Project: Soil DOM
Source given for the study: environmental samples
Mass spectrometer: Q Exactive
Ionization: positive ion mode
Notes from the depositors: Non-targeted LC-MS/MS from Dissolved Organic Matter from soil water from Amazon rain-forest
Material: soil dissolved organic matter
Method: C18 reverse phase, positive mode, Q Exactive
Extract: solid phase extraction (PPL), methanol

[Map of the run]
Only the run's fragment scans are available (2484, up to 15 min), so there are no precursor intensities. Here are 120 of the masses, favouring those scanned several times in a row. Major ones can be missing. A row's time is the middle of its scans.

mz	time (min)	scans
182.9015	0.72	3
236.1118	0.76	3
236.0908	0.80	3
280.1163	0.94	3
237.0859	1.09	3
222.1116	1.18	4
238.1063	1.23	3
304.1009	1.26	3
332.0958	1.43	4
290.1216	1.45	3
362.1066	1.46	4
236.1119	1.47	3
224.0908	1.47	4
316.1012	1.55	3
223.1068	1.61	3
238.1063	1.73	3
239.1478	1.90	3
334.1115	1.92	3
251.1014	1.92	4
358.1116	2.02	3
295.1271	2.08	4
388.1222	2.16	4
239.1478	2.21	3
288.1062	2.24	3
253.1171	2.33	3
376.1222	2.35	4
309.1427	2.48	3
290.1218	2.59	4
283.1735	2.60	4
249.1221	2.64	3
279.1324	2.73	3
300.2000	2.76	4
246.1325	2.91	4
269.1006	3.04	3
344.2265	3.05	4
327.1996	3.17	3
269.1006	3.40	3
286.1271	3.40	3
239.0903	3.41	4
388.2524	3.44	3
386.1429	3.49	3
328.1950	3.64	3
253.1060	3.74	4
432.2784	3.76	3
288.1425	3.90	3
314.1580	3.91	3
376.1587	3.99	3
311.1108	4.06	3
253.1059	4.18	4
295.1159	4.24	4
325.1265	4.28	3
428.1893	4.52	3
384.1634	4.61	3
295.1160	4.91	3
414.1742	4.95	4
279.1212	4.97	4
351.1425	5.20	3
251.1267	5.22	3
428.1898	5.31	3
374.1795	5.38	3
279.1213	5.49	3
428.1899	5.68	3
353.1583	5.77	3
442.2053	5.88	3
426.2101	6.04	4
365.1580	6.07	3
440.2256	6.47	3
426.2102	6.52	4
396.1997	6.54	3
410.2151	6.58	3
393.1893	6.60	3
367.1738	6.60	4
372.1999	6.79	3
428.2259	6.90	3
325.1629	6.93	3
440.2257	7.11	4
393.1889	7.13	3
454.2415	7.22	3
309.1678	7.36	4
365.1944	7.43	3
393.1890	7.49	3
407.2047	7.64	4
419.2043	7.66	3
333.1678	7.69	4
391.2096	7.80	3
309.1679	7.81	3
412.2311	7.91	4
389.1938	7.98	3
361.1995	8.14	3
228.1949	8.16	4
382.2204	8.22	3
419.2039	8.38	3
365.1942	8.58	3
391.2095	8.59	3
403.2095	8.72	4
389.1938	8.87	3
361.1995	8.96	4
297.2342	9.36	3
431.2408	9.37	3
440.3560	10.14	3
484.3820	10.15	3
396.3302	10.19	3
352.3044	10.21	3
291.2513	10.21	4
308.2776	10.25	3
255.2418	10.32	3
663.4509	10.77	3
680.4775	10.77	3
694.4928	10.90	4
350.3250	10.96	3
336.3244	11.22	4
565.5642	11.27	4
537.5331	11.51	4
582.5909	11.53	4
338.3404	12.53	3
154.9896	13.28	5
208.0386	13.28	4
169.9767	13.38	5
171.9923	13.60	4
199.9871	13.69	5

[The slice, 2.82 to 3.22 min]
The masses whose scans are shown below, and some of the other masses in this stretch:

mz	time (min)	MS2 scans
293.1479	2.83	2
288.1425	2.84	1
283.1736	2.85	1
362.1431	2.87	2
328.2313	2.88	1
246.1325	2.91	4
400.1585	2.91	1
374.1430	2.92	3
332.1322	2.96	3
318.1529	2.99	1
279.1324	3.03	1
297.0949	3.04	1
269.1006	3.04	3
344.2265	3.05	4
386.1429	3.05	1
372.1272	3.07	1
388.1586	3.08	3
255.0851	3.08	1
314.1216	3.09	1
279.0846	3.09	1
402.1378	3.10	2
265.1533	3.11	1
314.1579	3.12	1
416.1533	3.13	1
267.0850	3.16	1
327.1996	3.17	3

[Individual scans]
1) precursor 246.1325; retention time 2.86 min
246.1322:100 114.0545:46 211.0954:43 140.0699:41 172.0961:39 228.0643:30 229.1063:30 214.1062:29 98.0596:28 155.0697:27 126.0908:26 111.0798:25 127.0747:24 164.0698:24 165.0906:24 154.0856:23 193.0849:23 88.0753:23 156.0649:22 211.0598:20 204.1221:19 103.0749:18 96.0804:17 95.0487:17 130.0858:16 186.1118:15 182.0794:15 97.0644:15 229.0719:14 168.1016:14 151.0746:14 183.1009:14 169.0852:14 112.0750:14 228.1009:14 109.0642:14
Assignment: Composition C11H20NO5+; not identified further. Confidence 0.97.
Peak assignments: 246.1322: C11H20NO5+ (precursor) | 229.1063: C11H17O5+ (NH3 lost) | 214.1062: C10H16NO4+ (CH4O lost) | 211.0954: C11H15O4+ (H2O + NH3 lost) | 204.1221: C9H18NO4+ (C2H2O lost) | 193.0849: C11H13O3+ (2 H2O + NH3 lost) | 186.1118: C9H16NO3+ (C2H4O2 lost) | 183.1009: C10H15O3+ (CH5NO2 lost) | 172.0961: C8H14NO3+ (C3H6O2 lost) | 169.0852: C9H13O3+ (C2H7NO2 lost) | 168.1016: C9H14NO2+ (C2H6O3 lost) | 165.0906: C10H13O2+ | 164.0698: C9H10NO2+ | 156.0649: C7H10NO3+ (C4H10O2 lost) | 155.0697: C8H11O3+ (C3H9NO2 lost) | 154.0856: C8H12NO2+ (C3H8O3 lost) | 151.0746: C9H11O2+ | 140.0699: C7H10NO2+ | 130.0858: C6H12NO2+ | 127.0747: C7H11O2+ | 126.0908: C7H12NO+ | 114.0545: C5H8NO2+ | 112.0750: C6H10NO+ | 111.0798: C7H11O+ | 109.0642: C7H9O+ | 103.0749: C5H11O2+ | 98.0596: C5H8NO+ | 97.0644: C6H9O+ | 96.0804: C6H10N+ | 95.0487: C6H7O+ | 88.0753: C4H10NO+

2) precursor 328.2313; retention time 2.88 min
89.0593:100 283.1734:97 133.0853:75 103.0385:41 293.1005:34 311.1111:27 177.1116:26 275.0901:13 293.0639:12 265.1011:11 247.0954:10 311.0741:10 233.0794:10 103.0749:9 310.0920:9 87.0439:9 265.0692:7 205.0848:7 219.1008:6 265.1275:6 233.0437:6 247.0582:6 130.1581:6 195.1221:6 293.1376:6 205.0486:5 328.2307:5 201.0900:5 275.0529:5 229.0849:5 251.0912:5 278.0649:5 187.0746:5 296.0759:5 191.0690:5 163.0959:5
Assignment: Likely formula C14H30O7 ([M+NH4]+, ion C14H34NO7+). Confidence 0.90.
Peak assignments: 328.2307: C14H34NO7+ (precursor) | 283.1734: C12H27O7+ (C2H7N lost) | 195.1221: C8H19O5+ | 177.1116: C8H17O4+ | 163.0959: C7H15O4+ | 133.0853: C6H13O3+ | 103.0749: C5H11O2+ | 103.0385: C4H7O3+ | 89.0593: C4H9O2+ | 87.0439: C4H7O2+

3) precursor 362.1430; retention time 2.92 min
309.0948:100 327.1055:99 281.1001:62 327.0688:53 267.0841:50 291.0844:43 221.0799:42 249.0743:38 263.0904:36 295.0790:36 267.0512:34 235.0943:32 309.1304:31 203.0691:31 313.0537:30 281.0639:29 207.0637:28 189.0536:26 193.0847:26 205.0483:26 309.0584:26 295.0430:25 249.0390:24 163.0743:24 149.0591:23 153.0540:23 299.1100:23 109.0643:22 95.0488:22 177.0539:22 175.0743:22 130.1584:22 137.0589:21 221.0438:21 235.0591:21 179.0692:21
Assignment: Composition C15H24NO9+; not identified further. Confidence 0.99.
Peak assignments: 327.1055: C15H19O8+ (H2O + NH3 lost) | 309.0948: C15H17O7+ (2 H2O + NH3 lost) | 291.0844: C15H15O6+ | 281.1001: C14H17O6+ | 281.0639: C13H13O7+ | 263.0904: C14H15O5+ | 249.0743: C13H13O5+ | 249.0390: C12H9O6+ | 235.0591: C12H11O5+ | 221.0799: C12H13O4+ | 203.0691: C12H11O3+ | 193.0847: C11H13O3+ | 189.0536: C11H9O3+ | 179.0692: C10H11O3+ | 177.0539: C10H9O3+ | 175.0743: C11H11O2+ | 163.0743: C10H11O2+ | 153.0540: C8H9O3+ | 149.0591: C9H9O2+ | 137.0589: C8H9O2+ | 109.0643: C7H9O+ | 95.0488: C6H7O+

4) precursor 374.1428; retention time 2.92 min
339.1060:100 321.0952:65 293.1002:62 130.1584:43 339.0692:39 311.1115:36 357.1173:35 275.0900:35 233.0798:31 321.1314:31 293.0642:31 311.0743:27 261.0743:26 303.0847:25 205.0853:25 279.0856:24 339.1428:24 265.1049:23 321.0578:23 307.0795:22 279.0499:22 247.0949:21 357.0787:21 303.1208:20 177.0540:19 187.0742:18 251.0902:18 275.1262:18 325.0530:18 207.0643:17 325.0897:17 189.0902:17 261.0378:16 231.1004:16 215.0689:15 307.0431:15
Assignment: Composition C16H24NO9+; not identified further. Confidence 0.99.
Peak assignments: 357.1173: C16H21O9+ (NH3 lost) | 339.1060: C16H19O8+ (H2O + NH3 lost) | 325.0897: C15H17O8+ | 321.0952: C16H17O7+ (2 H2O + NH3 lost) | 311.1115: C15H19O7+ (CH5NO2 lost) | 311.0743: C14H15O8+ | 307.0795: C15H15O7+ | 303.0847: C16H15O6+ | 293.1002: C15H17O6+ | 293.0642: C14H13O7+ | 279.0856: C14H15O6+ | 275.0900: C15H15O5+ | 261.0743: C14H13O5+ | 261.0378: C13H9O6+ | 251.0902: C13H15O5+ | 247.0949: C14H15O4+ | 233.0798: C13H13O4+ | 231.1004: C14H15O3+ | 215.0689: C13H11O3+ | 207.0643: C11H11O4+ | 205.0853: C12H13O3+ | 189.0902: C12H13O2+ | 187.0742: C12H11O2+ | 177.0540: C10H9O3+

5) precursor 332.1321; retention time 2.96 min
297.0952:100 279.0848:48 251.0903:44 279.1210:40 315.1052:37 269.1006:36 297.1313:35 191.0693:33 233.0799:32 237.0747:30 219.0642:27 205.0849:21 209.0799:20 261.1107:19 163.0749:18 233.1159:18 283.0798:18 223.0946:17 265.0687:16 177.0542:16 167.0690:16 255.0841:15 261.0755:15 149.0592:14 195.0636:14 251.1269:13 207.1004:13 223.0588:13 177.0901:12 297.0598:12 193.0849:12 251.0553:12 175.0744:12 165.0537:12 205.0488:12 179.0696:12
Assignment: Likely formula C14H18O8 ([M+NH4]+, ion C14H22NO8+). Confidence 0.90.
Peak assignments: 315.1052: C14H19O8+ (NH3 lost) | 297.0952: C14H17O7+ (H2O + NH3 lost) | 283.0798: C13H15O7+ | 279.0848: C14H15O6+ (2 H2O + NH3 lost) | 269.1006: C13H17O6+ (CH5NO2 lost) | 265.0687: C13H13O6+ | 261.0755: C14H13O5+ | 251.0903: C13H15O5+ | 237.0747: C12H13O5+ | 233.0799: C13H13O4+ | 223.0588: C11H11O5+ | 219.0642: C12H11O4+ | 209.0799: C11H13O4+ | 207.1004: C12H15O3+ | 205.0849: C12H13O3+ | 205.0488: C11H9O4+ | 195.0636: C10H11O4+ | 193.0849: C11H13O3+ | 191.0693: C11H11O3+ | 179.0696: C10H11O3+ | 177.0901: C11H13O2+ | 177.0542: C10H9O3+ | 175.0744: C11H11O2+ | 167.0690: C9H11O3+ | 165.0537: C9H9O3+ | 163.0749: C10H11O2+ | 149.0592: C9H9O2+

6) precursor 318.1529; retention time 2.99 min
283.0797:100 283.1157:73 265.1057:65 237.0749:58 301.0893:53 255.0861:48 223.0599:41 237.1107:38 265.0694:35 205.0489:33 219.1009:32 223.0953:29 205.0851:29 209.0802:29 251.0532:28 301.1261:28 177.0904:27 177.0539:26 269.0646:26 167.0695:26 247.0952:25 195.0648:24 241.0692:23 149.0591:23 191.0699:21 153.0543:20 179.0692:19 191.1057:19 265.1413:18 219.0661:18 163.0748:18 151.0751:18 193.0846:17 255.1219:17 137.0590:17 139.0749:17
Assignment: Losses from the precursor: NH3 to 301.1261, H2O + NH3 to 283.1157. Fragments with one fitting formula: 153.0543 C8H9O3+, 151.0751 C9H11O2+, 139.0749 C8H11O2+.

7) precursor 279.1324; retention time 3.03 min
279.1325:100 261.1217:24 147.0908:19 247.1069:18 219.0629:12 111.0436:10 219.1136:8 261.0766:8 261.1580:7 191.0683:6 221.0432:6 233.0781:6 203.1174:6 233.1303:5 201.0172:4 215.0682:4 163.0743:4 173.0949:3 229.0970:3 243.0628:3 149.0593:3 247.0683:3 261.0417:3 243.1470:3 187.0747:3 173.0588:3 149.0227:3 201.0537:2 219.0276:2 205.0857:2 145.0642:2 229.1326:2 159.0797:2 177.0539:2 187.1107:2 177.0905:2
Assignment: Reads as calcium adduct ion (CaC8H23N4O4+). Confidence 0.57.

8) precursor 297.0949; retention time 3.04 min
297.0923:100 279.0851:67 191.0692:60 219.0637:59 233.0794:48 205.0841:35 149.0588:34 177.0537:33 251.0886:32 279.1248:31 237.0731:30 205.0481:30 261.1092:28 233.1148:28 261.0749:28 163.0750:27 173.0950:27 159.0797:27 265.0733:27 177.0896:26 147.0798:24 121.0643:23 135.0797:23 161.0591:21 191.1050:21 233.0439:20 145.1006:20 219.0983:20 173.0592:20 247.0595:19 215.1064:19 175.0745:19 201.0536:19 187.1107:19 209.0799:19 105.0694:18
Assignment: Losses from the precursor: H2O to 279.0851, CH2O2 to 251.0886, C2H4O2 to 237.0731, CH2O2 + H2O to 233.0794. Ranked ion formulas (unconfirmed): C14H17O7+, score 0.84. The first would be C14H16O7 as [M+H]+. If C14H17O7+: peaks explained: 279.0851 C14H15O6+, 261.0749 C14H13O5+, 247.0595 C13H11O5+, 233.0794 C13H13O4+, 233.0439 C12H9O5+, 219.0637 C12H11O4+, 209.0799 C11H13O4+, 205.0841 C12H13O3+, 205.0481 C11H9O4+, 201.0536 C12H9O3+, 191.1050 C12H15O2+, 191.0692 C11H11O3+, 177.0896 C11H13O2+, 177.0537 C10H9O3+, 175.0745 C11H11O2+, 173.0950 C12H13O+, 173.0592 C11H9O2+, 163.0750 C10H11O2+, 161.0591 C10H9O2+, 159.0797 C11H11O+, 149.0588 C9H9O2+, 147.0798 C10H11O+, 145.1006 C11H13+, 135.0797 C9H11O+, 121.0643 C8H9O+, 105.0694 C8H9+.

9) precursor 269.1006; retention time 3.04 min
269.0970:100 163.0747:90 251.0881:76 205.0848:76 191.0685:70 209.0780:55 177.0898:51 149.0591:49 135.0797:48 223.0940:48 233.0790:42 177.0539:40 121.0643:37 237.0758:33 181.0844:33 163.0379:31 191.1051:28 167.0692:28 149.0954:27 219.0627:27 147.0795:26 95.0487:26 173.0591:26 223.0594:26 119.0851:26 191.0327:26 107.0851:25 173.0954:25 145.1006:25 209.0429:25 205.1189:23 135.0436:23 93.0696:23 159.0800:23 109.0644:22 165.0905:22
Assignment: Losses from the precursor: CH4O to 237.0758, 2 H2O to 233.0790, C2H6O to 223.0594, CH2O2 + H2O to 205.0848. Fragments with one fitting formula: 165.0905 C10H13O2+, 149.0954 C10H13O+, 147.0795 C10H11O+, 145.1006 C11H13+, 135.0797 C9H11O+, 121.0643 C8H9O+, 119.0851 C9H11+, 109.0644 C7H9O+, 107.0851 C8H11+, 95.0487 C6H7O+, 93.0696 C7H9+.

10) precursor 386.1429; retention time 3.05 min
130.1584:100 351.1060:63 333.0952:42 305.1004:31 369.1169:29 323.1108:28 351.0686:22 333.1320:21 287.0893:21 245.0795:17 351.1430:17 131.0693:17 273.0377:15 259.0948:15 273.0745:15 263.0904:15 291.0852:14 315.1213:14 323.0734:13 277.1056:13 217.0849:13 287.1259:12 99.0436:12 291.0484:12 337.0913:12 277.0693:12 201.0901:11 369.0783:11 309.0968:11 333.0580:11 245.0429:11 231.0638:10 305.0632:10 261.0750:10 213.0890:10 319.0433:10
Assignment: Composition C17H24NO9+; not identified further. This scan alone may not settle the call. Confidence 0.96.
Peak assignments: 369.1169: C17H21O9+ (NH3 lost) | 351.1060: C17H19O8+ (H2O + NH3 lost) | 337.0913: C16H17O8+ | 333.0952: C17H17O7+ (2 H2O + NH3 lost) | 323.1108: C16H19O7+ (CH5NO2 lost) | 305.1004: C16H17O6+ | 291.0852: C15H15O6+ | 291.0484: C14H11O7+ | 287.0893: C16H15O5+ | 277.1056: C15H17O5+ | 277.0693: C14H13O6+ | 273.0745: C15H13O5+ | 273.0377: C14H9O6+ | 263.0904: C14H15O5+ | 261.0750: C14H13O5+ | 259.0948: C15H15O4+ | 245.0795: C14H13O4+ | 217.0849: C13H13O3+ | 201.0901: C13H13O2+ | 131.0693: C6H11O3+ | 99.0436: C5H7O2+

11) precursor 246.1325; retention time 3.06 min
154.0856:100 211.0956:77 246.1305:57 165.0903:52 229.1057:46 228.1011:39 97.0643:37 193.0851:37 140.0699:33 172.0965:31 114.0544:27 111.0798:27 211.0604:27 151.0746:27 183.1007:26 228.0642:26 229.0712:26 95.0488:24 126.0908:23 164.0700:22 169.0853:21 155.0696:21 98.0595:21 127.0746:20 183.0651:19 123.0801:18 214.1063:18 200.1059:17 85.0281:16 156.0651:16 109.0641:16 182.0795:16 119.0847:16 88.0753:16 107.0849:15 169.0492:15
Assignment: Losses from the precursor: NH3 to 229.1057, CH4O to 214.1063, H2O + NH3 to 211.0956, C3H9NO2 to 155.0696. Ranked ion formulas (unconfirmed): C11H20NO5+, score 0.90. The first would be C11H19NO5 as [M+H]+. If C11H20NO5+: fragments: 229.1057 C11H17O5+, 214.1063 C10H16NO4+, 211.0956 C11H15O4+, 193.0851 C11H13O3+, 183.1007 C10H15O3+, 183.0651 C9H11O4+, 182.0795 C9H12NO3+, 172.0965 C8H14NO3+, 169.0853 C9H13O3+, 169.0492 C8H9O4+, 165.0903 C10H13O2+, 164.0700 C9H10NO2+, 156.0651 C7H10NO3+, 155.0696 C8H11O3+, 154.0856 C8H12NO2+, 151.0746 C9H11O2+, 140.0699 C7H10NO2+, 127.0746 C7H11O2+, 126.0908 C7H12NO+, 123.0801 C8H11O+, 119.0847 C9H11+, 114.0544 C5H8NO2+, 111.0798 C7H11O+, 109.0641 C7H9O+, 107.0849 C8H11+, 98.0595 C5H8NO+, 97.0643 C6H9O+, 95.0488 C6H7O+, 88.0753 C4H10NO+, 85.0281 C4H5O2+.

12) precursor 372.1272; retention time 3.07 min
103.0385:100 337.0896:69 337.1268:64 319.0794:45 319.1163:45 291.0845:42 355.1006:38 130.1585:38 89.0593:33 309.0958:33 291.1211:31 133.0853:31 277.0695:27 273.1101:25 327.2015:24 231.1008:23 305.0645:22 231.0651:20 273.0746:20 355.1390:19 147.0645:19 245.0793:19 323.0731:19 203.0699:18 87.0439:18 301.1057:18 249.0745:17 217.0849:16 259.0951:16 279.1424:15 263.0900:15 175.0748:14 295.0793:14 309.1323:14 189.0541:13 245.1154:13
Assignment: Composition C16H22NO9+; not identified further. This scan alone may not settle the call. Confidence 0.94.
Peak assignments: 355.1006: C16H19O9+ (NH3 lost) | 337.0896: C16H17O8+ (H2O + NH3 lost) | 319.0794: C16H15O7+ (2 H2O + NH3 lost) | 309.0958: C15H17O7+ (CH5NO2 lost) | 305.0645: C15H13O7+ | 295.0793: C14H15O7+ (C2H7NO2 lost) | 291.0845: C15H15O6+ | 277.0695: C14H13O6+ | 273.0746: C15H13O5+ | 263.0900: C14H15O5+ | 259.0951: C15H15O4+ | 249.0745: C13H13O5+ | 245.1154: C15H17O3+ | 245.0793: C14H13O4+ | 231.1008: C14H15O3+ | 231.0651: C13H11O4+ | 217.0849: C13H13O3+ | 203.0699: C12H11O3+ | 189.0541: C11H9O3+ | 175.0748: C11H11O2+ | 147.0645: C6H11O4+ | 133.0853: C6H13O3+ | 103.0385: C4H7O3+ | 89.0593: C4H9O2+ | 87.0439: C4H7O2+

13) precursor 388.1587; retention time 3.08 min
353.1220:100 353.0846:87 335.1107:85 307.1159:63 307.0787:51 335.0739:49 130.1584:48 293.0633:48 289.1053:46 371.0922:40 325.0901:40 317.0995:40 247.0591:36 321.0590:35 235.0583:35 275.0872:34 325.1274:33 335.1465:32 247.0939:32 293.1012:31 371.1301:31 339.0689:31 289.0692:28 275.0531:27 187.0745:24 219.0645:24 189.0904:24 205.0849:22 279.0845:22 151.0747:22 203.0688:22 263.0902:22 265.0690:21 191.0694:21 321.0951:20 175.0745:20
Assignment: Likely metal adduct ion. Confidence 0.63.

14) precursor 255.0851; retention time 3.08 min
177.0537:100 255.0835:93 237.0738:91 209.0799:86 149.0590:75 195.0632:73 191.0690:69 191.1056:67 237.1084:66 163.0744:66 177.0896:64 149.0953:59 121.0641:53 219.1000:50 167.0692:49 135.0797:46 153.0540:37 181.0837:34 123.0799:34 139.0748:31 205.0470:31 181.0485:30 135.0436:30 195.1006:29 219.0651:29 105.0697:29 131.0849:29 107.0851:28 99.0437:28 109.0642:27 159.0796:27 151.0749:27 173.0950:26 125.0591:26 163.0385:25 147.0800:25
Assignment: Losses from the precursor: H2O to 237.0738, CH2O2 to 209.0799, C2H4O2 to 195.0632, CH2O2 + H2O to 191.0690. Fragments with one fitting formula: 153.0540 C8H9O3+, 151.0749 C9H11O2+, 149.0953 C10H13O+, 139.0748 C8H11O2+, 135.0797 C9H11O+, 131.0849 C10H11+, 125.0591 C7H9O2+, 123.0799 C8H11O+, 121.0641 C8H9O+, 109.0642 C7H9O+, 107.0851 C8H11+, 105.0697 C8H9+, 99.0437 C5H7O2+.

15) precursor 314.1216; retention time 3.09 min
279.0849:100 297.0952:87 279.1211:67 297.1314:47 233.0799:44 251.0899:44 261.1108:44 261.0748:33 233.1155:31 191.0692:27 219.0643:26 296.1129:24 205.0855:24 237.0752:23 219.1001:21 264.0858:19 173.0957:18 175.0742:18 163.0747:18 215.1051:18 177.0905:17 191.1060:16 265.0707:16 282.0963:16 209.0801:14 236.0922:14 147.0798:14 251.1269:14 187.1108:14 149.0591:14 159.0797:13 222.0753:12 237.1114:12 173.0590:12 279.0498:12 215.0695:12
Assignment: Best ion formula, uncertain: C14H20NO7+. This scan alone may not settle the call. Confidence 0.68.
Peak assignments: 297.0952: C14H17O7+ (NH3 lost) | 282.0963: C13H16NO6+ (CH4O lost) | 279.0849: C14H15O6+ (H2O + NH3 lost) | 264.0858: C13H14NO5+ | 261.0748: C14H13O5+ (2 H2O + NH3 lost) | 251.0899: C13H15O5+ (CH5NO2 lost) | 237.1114: C13H17O4+ (CH3NO3 lost) | 237.0752: C12H13O5+ (C2H7NO2 lost) | 233.0799: C13H13O4+ | 222.0753: C11H12NO4+ (C3H8O3 lost) | 219.1001: C13H15O3+ (CH5NO4 lost) | 219.0643: C12H11O4+ | 215.0695: C13H11O3+ | 209.0801: C11H13O4+ | 205.0855: C12H13O3+ | 191.1060: C12H15O2+ | 191.0692: C11H11O3+ | 187.1108: C13H15O+ | 177.0905: C11H13O2+ | 175.0742: C11H11O2+ | 173.0957: C12H13O+ | 173.0590: C11H9O2+ | 163.0747: C10H11O2+ | 159.0797: C11H11O+ | 149.0591: C9H9O2+ | 147.0798: C10H11O+

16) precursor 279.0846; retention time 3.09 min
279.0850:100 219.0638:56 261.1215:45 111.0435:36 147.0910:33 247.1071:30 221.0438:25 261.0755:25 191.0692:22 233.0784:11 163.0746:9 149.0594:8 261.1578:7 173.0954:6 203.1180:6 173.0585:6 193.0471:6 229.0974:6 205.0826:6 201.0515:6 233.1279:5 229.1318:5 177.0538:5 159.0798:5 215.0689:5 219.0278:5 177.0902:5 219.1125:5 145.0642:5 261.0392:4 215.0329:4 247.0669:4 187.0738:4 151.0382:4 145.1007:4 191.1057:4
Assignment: Best ion formula, uncertain: C14H15O6+. Confidence 0.72.
Peak assignments: 279.0850: C14H15O6+ (precursor) | 261.0755: C14H13O5+ (H2O lost) | 221.0438: C11H9O5+ (C3H6O lost) | 219.0638: C12H11O4+ (C2H4O2 lost) | 219.0278: C11H7O5+ (C3H8O lost) | 215.0689: C13H11O3+ (CH2O2 + H2O lost) | 215.0329: C12H7O4+ | 191.1057: C12H15O2+ (C2O4 lost) | 191.0692: C11H11O3+ (C3H4O3 lost) | 187.0738: C12H11O2+ (C2H4O4 lost) | 177.0902: C11H13O2+ | 177.0538: C10H9O3+ | 173.0954: C12H13O+ | 173.0585: C11H9O2+ | 163.0746: C10H11O2+ | 159.0798: C11H11O+ | 151.0382: C8H7O3+ | 149.0594: C9H9O2+ | 145.1007: C11H13+ | 145.0642: C10H9O+ | 111.0435: C6H7O2+

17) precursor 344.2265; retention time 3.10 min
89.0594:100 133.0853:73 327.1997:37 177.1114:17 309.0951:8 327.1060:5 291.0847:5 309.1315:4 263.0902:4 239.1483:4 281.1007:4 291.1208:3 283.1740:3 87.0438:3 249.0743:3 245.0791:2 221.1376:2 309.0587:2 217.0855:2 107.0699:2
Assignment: Likely heptaethylene glycol, OCCOCCOCCOCCOCCOCCOCCO or a close isomer (C14H30O8, [M+NH4]+). Confidence 0.89.
Peak assignments: 327.1997: C14H31O8+ (NH3 lost) | 177.1114: C8H17O4+ | 133.0853: C6H13O3+ | 89.0594: C4H9O2+
Structure candidates for C14H30O8 [M+NH4]+, most likely first: heptaethylene glycol, OCCOCCOCCOCCOCCOCCOCCO: 0.14 | other: 0.86

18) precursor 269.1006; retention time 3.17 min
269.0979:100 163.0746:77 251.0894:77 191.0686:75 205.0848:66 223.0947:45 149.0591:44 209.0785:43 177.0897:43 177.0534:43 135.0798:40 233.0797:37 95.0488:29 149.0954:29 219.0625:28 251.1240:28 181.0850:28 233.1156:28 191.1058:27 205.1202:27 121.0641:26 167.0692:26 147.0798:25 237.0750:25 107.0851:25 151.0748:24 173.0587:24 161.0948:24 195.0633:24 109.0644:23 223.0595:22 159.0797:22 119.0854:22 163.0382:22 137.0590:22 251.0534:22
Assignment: Losses from the precursor: H2O to 251.0894, 2 H2O to 233.0797, CH2O2 to 223.0947, CH2O2 + H2O to 205.0848. Fragments with one fitting formula: 151.0748 C9H11O2+, 149.0954 C10H13O+, 135.0798 C9H11O+, 121.0641 C8H9O+, 119.0854 C9H11+, 109.0644 C7H9O+, 107.0851 C8H11+, 95.0488 C6H7O+.

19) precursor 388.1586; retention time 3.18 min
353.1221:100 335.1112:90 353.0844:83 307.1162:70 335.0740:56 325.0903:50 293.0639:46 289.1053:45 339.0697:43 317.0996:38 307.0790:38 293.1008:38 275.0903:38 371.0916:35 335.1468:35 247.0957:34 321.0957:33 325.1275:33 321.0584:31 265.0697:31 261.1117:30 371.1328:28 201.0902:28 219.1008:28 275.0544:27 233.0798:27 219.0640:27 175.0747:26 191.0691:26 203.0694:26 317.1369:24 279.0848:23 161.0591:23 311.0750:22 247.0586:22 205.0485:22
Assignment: Likely metal adduct ion. Confidence 0.63.

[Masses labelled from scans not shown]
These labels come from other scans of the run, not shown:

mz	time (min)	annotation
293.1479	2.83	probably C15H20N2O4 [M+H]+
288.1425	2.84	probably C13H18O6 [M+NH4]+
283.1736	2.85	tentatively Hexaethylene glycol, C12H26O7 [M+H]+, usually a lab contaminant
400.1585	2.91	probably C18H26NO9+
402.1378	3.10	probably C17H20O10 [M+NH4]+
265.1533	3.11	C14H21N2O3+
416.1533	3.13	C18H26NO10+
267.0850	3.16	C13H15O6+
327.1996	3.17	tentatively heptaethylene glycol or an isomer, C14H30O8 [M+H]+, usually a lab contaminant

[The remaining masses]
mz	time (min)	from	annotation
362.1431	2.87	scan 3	C15H24NO9+
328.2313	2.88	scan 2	probably C14H30O7 [M+NH4]+
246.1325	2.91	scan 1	C11H20NO5+
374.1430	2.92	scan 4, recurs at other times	C16H24NO9+ (perhaps background, or a peak's tail)
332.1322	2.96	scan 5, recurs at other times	probably C14H18O8 [M+NH4]+ (perhaps background, or a peak's tail)
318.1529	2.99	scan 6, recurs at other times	unknown (perhaps background, or a peak's tail)
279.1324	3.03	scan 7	probably a calcium adduct ion
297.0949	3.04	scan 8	unknown
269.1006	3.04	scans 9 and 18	unknown
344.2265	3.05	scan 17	likely heptaethylene glycol or an isomer, C14H30O8 [M+NH4]+, usually a lab contaminant
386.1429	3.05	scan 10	probably C17H24NO9+
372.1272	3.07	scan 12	probably C16H22NO9+
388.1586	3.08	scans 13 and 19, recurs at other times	probably a metal adduct ion (perhaps background, or a peak's tail)
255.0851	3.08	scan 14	unknown
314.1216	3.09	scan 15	tentatively C14H20NO7+
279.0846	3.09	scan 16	tentatively C14H15O6+
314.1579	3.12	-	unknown